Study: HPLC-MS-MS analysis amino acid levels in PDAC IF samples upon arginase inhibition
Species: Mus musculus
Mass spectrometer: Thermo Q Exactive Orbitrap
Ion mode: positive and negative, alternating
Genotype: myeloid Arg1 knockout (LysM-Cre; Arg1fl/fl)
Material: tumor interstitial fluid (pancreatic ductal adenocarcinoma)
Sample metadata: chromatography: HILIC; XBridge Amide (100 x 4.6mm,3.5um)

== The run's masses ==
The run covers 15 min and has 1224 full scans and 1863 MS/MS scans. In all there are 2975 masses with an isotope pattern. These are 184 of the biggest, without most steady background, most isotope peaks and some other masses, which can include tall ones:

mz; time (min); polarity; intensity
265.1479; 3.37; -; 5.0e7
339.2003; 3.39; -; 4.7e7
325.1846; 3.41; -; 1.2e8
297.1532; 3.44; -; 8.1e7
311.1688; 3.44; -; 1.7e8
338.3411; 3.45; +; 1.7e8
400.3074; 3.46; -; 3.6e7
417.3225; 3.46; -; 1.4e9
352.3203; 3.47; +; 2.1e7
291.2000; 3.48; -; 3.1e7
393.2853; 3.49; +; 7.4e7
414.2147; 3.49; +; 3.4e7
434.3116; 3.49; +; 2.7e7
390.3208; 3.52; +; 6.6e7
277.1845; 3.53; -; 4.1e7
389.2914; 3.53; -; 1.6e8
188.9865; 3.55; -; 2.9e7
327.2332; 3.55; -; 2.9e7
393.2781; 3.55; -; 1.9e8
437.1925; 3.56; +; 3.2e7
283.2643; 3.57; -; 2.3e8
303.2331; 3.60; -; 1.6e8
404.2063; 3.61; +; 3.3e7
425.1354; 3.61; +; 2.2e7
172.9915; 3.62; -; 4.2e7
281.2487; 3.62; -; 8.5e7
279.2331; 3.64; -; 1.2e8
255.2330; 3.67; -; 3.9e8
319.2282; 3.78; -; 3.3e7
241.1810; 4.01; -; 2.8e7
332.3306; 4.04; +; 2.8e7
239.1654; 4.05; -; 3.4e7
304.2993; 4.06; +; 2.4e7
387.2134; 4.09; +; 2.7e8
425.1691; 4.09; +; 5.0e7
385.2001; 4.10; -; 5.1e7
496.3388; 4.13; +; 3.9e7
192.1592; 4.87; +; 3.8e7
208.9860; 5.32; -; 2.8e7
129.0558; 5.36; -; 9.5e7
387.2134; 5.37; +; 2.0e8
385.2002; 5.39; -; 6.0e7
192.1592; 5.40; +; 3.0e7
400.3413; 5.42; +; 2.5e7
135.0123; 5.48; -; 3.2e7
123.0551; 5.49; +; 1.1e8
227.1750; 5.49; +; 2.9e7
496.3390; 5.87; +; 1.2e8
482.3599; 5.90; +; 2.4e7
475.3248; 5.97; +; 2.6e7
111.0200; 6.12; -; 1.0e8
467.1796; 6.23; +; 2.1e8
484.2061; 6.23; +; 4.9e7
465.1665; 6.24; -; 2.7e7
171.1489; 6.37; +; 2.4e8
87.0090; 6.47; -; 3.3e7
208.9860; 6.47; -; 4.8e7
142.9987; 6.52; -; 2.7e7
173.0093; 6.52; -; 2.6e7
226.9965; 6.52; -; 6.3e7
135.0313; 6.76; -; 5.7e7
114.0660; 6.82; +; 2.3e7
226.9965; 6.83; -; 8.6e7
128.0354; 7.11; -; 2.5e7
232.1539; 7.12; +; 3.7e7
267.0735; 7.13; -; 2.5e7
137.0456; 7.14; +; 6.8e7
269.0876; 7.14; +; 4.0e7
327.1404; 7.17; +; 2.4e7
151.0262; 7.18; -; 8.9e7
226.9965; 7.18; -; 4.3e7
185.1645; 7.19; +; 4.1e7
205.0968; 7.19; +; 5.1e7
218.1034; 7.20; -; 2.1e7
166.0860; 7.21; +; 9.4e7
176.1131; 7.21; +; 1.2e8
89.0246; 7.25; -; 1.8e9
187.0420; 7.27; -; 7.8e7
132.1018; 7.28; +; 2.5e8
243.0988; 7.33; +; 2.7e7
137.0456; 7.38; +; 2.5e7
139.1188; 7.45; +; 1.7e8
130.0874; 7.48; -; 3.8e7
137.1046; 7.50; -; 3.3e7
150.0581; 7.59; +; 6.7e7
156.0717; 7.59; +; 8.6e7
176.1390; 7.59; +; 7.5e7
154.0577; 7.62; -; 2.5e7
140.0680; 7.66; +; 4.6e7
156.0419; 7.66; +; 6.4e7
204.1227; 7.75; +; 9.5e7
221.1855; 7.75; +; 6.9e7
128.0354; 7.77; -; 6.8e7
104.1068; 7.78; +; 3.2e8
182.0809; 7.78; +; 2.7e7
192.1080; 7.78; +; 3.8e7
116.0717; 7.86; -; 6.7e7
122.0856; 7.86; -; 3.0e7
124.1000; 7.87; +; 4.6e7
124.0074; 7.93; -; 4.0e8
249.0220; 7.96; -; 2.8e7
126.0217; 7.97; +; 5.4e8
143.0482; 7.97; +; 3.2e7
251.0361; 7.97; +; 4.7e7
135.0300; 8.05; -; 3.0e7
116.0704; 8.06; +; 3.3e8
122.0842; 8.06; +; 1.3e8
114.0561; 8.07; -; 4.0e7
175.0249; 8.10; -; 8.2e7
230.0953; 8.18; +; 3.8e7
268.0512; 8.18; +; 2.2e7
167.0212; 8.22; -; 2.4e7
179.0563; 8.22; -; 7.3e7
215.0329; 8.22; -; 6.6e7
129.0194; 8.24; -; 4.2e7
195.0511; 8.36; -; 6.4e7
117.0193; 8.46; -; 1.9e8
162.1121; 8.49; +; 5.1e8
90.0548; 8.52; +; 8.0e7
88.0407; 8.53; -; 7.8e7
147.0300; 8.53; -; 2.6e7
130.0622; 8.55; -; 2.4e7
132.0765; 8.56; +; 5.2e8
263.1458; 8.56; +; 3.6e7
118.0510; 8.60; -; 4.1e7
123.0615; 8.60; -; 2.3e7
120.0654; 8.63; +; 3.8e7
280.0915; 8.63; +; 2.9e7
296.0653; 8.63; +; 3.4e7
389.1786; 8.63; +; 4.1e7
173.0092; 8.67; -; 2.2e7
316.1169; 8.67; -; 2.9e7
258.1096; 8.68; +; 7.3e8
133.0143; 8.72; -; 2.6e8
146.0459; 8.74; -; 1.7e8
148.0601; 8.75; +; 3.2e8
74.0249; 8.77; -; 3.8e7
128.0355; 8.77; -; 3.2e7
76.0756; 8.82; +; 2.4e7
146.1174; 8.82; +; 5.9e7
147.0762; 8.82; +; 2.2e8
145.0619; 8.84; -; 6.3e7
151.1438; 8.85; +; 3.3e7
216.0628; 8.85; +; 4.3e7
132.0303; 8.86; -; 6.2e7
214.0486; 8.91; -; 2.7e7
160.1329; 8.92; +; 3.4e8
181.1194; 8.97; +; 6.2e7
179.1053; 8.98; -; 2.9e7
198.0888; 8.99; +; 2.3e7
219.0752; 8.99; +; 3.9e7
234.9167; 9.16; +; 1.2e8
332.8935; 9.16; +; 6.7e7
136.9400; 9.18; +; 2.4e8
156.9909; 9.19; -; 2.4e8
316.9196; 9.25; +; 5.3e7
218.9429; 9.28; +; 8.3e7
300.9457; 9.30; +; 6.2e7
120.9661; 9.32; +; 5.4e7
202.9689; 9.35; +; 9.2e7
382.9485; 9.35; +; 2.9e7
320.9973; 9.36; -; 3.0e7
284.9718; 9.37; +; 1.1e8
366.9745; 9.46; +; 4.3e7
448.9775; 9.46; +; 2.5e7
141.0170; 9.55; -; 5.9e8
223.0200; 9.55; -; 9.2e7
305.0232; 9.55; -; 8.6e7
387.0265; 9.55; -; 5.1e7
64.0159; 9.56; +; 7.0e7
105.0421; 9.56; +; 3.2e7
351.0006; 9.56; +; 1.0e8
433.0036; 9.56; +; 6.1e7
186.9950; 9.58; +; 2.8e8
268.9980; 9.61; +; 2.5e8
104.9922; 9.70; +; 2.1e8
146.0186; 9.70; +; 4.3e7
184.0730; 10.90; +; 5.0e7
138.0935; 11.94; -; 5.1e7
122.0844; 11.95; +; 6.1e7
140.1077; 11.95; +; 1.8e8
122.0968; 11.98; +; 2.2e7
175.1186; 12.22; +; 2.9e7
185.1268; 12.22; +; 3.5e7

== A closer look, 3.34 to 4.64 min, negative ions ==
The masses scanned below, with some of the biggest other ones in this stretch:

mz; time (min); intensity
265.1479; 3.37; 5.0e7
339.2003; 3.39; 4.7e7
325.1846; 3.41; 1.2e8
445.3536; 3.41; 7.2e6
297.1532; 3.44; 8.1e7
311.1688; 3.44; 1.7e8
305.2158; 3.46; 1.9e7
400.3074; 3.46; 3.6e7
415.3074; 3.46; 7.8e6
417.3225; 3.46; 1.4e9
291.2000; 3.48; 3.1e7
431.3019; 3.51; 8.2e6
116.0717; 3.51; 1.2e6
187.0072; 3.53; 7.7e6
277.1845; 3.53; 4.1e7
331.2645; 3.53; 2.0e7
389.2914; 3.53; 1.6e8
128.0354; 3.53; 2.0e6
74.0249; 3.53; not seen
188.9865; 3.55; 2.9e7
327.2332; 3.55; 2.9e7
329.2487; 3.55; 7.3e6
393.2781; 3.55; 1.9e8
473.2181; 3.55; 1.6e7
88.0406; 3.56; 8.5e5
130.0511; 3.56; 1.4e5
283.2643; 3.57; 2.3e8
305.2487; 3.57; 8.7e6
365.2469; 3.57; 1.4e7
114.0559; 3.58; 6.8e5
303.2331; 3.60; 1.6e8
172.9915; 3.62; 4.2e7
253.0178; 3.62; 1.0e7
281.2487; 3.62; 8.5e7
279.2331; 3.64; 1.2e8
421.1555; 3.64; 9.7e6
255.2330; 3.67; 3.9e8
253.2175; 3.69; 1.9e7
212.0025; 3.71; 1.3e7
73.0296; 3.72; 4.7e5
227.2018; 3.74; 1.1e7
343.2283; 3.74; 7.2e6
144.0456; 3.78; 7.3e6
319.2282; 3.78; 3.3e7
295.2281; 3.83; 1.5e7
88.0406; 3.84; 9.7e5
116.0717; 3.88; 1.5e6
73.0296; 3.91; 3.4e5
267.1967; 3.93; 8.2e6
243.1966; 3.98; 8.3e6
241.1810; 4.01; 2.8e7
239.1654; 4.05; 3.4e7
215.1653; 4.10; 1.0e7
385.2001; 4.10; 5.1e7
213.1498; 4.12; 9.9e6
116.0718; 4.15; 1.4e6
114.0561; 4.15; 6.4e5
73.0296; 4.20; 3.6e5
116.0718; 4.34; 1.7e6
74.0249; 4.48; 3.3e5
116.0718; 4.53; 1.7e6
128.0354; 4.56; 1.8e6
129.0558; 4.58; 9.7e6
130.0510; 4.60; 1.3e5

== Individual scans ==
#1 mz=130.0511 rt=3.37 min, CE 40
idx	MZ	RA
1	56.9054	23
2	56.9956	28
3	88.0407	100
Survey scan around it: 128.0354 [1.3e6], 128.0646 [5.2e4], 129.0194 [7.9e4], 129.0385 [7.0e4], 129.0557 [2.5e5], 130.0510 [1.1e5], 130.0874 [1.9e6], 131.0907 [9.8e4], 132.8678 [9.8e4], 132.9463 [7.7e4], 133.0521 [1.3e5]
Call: The ion is C5H8NO3-.
Fragment ions: 88.0407: C3H6NO2-

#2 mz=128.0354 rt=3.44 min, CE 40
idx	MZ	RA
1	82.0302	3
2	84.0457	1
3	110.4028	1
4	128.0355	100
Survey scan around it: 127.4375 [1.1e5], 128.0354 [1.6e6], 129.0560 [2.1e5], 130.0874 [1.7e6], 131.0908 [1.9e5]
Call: The ion is C5H6NO3-.
Fragment ions: 82.0302: C4H4NO-; 84.0457: C4H6NO-; 128.0355: C5H6NO3- precursor

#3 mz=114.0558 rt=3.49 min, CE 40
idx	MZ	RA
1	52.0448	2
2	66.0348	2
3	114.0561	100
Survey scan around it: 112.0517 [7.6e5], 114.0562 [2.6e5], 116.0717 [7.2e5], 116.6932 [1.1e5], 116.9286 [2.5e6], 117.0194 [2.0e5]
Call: The ion is C5H8NO2-. This scan alone may not settle the call.
Fragment ions: 66.0348: C4H4N-; 114.0561: C5H8NO2- precursor

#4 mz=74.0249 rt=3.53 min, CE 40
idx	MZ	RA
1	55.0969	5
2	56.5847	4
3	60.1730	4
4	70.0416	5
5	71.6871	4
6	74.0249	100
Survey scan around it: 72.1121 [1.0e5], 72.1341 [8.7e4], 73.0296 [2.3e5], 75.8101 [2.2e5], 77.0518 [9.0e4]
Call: The ion is C2H4NO2-. Possibly formed in the source.

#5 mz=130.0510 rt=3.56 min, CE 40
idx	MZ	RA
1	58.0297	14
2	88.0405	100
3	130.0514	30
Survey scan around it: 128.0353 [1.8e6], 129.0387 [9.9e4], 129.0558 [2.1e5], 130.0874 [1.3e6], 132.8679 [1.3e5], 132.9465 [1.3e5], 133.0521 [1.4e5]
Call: The ion is C5H8NO3-.
Fragment ions: 58.0297: C2H4NO-; 88.0405: C3H6NO2-; 130.0514: C5H8NO3- precursor

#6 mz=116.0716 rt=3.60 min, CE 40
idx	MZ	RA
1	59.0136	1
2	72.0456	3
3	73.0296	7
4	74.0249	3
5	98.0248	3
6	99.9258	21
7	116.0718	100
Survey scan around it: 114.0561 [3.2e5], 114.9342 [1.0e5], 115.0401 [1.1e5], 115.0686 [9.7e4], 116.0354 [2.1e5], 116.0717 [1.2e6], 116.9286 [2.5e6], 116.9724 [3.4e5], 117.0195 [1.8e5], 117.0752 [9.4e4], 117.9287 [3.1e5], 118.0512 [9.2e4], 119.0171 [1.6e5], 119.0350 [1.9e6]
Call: The ion is C5H10NO2-.

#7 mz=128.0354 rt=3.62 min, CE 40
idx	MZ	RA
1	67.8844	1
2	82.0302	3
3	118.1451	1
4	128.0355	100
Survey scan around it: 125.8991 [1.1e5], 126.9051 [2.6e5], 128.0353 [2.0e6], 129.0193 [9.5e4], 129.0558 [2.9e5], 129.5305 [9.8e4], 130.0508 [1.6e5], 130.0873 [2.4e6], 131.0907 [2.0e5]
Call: Best ion formula, uncertain: C5H6NO3-.
Fragment ions: 82.0302: C4H4NO-; 128.0355: C5H6NO3- precursor

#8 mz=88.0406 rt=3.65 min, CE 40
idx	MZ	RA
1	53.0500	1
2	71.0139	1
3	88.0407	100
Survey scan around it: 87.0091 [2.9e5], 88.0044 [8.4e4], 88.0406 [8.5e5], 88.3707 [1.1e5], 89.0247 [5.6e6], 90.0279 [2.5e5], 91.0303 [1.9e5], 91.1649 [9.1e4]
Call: The ion is C3H6NO2-. Possibly formed in the source.
Fragment ions: 71.0139: C3H3O2-; 88.0407: C3H6NO2- precursor

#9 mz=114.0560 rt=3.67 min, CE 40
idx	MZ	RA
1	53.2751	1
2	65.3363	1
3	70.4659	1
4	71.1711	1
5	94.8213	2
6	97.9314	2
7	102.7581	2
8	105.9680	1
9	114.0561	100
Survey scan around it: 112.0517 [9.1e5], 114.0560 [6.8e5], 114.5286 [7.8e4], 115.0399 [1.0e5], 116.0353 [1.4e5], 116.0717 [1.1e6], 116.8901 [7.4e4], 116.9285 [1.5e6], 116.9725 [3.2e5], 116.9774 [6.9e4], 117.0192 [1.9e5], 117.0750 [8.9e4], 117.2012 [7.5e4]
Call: The ion is C5H8NO2-. This scan alone may not settle the call.

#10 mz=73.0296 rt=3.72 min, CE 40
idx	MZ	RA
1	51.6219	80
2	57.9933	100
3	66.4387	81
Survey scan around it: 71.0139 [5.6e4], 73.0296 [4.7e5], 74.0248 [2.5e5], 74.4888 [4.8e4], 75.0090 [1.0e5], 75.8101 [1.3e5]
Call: Best ion formula, uncertain: C3H5O2-. Possibly formed in the source. Some main peaks are unassigned, so the spectrum may be mixed.

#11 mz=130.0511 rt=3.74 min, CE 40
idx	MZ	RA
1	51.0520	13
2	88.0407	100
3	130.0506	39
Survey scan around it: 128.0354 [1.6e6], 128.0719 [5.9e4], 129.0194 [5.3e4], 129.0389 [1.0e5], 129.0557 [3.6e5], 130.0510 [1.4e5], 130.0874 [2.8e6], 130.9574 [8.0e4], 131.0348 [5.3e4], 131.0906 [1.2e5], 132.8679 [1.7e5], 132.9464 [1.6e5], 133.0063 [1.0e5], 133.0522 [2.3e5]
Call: The ion is C5H8NO3-. This scan alone may not settle the call. The spectrum may be mixed.
Fragment ions: 88.0407: C3H6NO2-; 130.0506: C5H8NO3- precursor

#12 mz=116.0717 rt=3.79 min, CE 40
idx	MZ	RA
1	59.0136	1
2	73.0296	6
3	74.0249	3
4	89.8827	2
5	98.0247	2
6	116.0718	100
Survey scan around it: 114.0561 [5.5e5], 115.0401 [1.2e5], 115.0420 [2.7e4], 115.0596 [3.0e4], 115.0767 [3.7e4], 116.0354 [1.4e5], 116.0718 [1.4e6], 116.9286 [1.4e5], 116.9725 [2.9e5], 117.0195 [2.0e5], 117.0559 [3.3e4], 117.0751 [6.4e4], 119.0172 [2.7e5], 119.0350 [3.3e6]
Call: The ion is C5H10NO2-.
Fragment ions: 59.0136: C2H3O2-; 73.0296: C3H5O2-; 74.0249: C2H4NO2-; 116.0718: C5H10NO2- precursor

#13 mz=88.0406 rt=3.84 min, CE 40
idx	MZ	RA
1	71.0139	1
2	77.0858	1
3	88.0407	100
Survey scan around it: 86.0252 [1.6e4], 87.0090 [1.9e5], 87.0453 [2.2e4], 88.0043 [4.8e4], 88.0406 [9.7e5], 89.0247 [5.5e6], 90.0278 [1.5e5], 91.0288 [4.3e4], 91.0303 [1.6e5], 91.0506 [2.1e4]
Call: Best ion formula, uncertain: C3H6NO2-. Possibly formed in the source.
Fragment ions: 71.0139: C3H3O2-; 88.0407: C3H6NO2- precursor

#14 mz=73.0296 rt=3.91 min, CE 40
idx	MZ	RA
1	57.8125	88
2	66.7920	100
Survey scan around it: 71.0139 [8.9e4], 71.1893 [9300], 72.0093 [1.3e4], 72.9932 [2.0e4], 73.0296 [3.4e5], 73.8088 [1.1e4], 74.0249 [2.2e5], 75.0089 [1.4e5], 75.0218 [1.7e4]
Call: Best ion formula, uncertain: C3H5O2-. Possibly formed in the source. Some main peaks are unassigned, so the spectrum may be mixed.

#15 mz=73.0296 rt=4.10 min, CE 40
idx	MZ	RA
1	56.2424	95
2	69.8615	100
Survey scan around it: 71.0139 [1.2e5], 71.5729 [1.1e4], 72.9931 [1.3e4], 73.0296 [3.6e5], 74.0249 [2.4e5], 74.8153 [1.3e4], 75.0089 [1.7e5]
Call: Best ion formula, uncertain: C3H5O2-. Possibly formed in the source. Some main peaks are unassigned, so the spectrum may be mixed.

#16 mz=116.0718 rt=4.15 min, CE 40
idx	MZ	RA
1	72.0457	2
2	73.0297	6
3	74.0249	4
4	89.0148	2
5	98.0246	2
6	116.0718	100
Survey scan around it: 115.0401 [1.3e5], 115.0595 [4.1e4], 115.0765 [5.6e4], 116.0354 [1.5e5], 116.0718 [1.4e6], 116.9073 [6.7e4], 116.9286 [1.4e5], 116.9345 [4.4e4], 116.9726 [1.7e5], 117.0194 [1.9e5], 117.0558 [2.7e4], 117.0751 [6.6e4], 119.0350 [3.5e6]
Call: The ion is C5H10NO2-.
Fragment ions: 72.0457: C3H6NO-; 73.0297: C3H5O2-; 74.0249: C2H4NO2-; 116.0718: C5H10NO2- precursor

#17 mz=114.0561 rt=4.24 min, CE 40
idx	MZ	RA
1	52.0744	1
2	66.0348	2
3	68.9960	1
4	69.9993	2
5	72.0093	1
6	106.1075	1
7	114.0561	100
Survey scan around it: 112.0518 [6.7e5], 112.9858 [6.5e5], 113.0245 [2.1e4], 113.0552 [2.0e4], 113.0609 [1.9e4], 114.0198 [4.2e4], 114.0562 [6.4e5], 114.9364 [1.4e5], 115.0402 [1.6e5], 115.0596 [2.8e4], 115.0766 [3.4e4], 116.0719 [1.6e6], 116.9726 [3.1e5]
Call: The ion is C5H8NO2-. This scan alone may not settle the call.

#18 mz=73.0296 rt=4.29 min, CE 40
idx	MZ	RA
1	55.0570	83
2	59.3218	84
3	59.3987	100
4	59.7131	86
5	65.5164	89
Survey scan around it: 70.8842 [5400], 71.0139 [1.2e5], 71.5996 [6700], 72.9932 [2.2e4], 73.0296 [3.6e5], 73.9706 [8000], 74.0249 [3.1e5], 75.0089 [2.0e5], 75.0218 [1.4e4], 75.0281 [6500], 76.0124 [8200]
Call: Best ion formula, uncertain: C3H5O2-. Possibly formed in the source. Some main peaks are unassigned, so the spectrum may be mixed.

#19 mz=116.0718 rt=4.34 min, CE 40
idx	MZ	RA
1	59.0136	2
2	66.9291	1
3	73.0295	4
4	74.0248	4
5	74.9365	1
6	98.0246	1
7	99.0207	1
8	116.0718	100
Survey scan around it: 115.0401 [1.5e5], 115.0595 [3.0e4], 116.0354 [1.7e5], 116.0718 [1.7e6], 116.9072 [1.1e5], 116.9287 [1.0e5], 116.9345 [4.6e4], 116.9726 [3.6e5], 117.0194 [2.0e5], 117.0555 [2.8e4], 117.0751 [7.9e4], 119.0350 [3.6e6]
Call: The ion is C5H10NO2-. Likely class: Carboxylic acids and derivatives.
Fragment ions: 59.0136: C2H3O2-; 73.0295: C3H5O2-; 74.0248: C2H4NO2-; 116.0718: C5H10NO2- precursor

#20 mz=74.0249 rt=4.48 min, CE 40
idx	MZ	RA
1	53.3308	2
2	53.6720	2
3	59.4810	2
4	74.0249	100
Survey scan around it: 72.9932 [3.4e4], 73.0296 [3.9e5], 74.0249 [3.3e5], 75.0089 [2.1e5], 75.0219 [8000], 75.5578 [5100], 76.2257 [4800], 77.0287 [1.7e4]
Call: Best ion formula, uncertain: C2H4NO2-. Possibly formed in the source.

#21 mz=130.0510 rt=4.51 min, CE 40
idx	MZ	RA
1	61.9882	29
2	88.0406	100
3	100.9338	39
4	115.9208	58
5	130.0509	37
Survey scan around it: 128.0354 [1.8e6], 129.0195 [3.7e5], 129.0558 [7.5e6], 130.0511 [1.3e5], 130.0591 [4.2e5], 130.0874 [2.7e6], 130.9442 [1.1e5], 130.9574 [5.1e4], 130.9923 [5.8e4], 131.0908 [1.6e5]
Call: Best ion formula, uncertain: C5H8NO3-. The spectrum may be mixed.
Fragment ions: 88.0406: C3H6NO2-; 130.0509: C5H8NO3- precursor

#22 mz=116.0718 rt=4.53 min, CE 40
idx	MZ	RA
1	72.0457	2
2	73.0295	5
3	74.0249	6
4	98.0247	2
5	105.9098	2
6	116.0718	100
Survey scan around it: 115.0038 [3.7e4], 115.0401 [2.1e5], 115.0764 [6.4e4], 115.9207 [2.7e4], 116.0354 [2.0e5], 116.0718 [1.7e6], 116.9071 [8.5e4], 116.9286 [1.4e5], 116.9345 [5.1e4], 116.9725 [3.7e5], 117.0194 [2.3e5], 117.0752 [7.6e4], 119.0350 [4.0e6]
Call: The ion is C5H10NO2-.
Fragment ions: 72.0457: C3H6NO-; 73.0295: C3H5O2-; 74.0249: C2H4NO2-; 116.0718: C5H10NO2- precursor

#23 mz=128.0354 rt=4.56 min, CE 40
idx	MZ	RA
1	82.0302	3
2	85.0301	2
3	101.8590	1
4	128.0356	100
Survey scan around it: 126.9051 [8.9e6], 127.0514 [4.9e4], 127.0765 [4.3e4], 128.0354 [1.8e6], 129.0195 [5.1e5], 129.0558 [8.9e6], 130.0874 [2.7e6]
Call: The ion is C5H6NO3-.
Fragment ions: 82.0302: C4H4NO-; 85.0301: C4H5O2-; 128.0356: C5H6NO3- precursor

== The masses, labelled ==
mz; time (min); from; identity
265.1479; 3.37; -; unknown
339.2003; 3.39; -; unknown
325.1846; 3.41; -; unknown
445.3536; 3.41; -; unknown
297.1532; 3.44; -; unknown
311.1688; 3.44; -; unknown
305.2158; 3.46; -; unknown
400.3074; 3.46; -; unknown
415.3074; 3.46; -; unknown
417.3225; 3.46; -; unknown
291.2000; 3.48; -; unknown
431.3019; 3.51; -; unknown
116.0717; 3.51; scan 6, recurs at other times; probably C5H10NO2- (perhaps background, or a peak's tail)
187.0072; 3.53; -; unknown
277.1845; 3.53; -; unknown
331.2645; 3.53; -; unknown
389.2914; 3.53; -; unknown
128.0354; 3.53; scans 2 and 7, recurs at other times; C5H6NO3- (perhaps background, or a peak's tail)
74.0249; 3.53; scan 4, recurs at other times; probably C2H4NO2- (not in the survey scan, so doubtful) (perhaps background, or a peak's tail)
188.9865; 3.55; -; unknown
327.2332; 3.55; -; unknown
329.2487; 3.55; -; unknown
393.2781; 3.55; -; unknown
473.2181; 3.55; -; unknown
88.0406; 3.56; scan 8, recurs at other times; probably C3H6NO2- (perhaps background, or a peak's tail)
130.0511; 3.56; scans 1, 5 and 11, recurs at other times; C5H8NO3- (perhaps background, or a peak's tail)
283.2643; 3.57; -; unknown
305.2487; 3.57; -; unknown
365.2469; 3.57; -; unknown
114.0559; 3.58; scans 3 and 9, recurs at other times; probably C5H8NO2- (perhaps background, or a peak's tail)
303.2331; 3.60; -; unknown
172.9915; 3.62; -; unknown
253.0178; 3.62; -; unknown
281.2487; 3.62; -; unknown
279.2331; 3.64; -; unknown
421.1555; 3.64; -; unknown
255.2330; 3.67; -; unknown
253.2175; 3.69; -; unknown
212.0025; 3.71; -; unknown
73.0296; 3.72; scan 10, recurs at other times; tentatively C3H5O2- (the spectrum may be mixed) (perhaps background, or a peak's tail)
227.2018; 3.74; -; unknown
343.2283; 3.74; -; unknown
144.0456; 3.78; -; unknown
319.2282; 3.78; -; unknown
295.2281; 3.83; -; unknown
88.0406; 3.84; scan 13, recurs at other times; tentatively C3H6NO2- (perhaps background, or a peak's tail)
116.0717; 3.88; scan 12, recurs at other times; C5H10NO2- (perhaps background, or a peak's tail)
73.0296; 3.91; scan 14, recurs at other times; tentatively C3H5O2- (the spectrum may be mixed) (perhaps background, or a peak's tail)
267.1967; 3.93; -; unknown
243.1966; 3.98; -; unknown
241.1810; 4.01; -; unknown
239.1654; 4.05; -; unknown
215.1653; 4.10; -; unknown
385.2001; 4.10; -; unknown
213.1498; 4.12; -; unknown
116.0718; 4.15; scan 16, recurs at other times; C5H10NO2- (perhaps background, or a peak's tail)
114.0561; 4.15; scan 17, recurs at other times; probably C5H8NO2- (perhaps background, or a peak's tail)
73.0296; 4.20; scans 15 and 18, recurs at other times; tentatively C3H5O2- (the spectrum may be mixed) (perhaps background, or a peak's tail)
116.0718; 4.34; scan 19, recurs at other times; C5H10NO2- (perhaps background, or a peak's tail)
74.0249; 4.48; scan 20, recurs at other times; tentatively C2H4NO2- (perhaps background, or a peak's tail)
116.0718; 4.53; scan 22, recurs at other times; C5H10NO2- (perhaps background, or a peak's tail)
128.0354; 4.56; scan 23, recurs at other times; C5H6NO3- (perhaps background, or a peak's tail)
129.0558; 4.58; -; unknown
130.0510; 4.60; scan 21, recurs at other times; tentatively C5H8NO3- (the spectrum may be mixed) (perhaps background, or a peak's tail)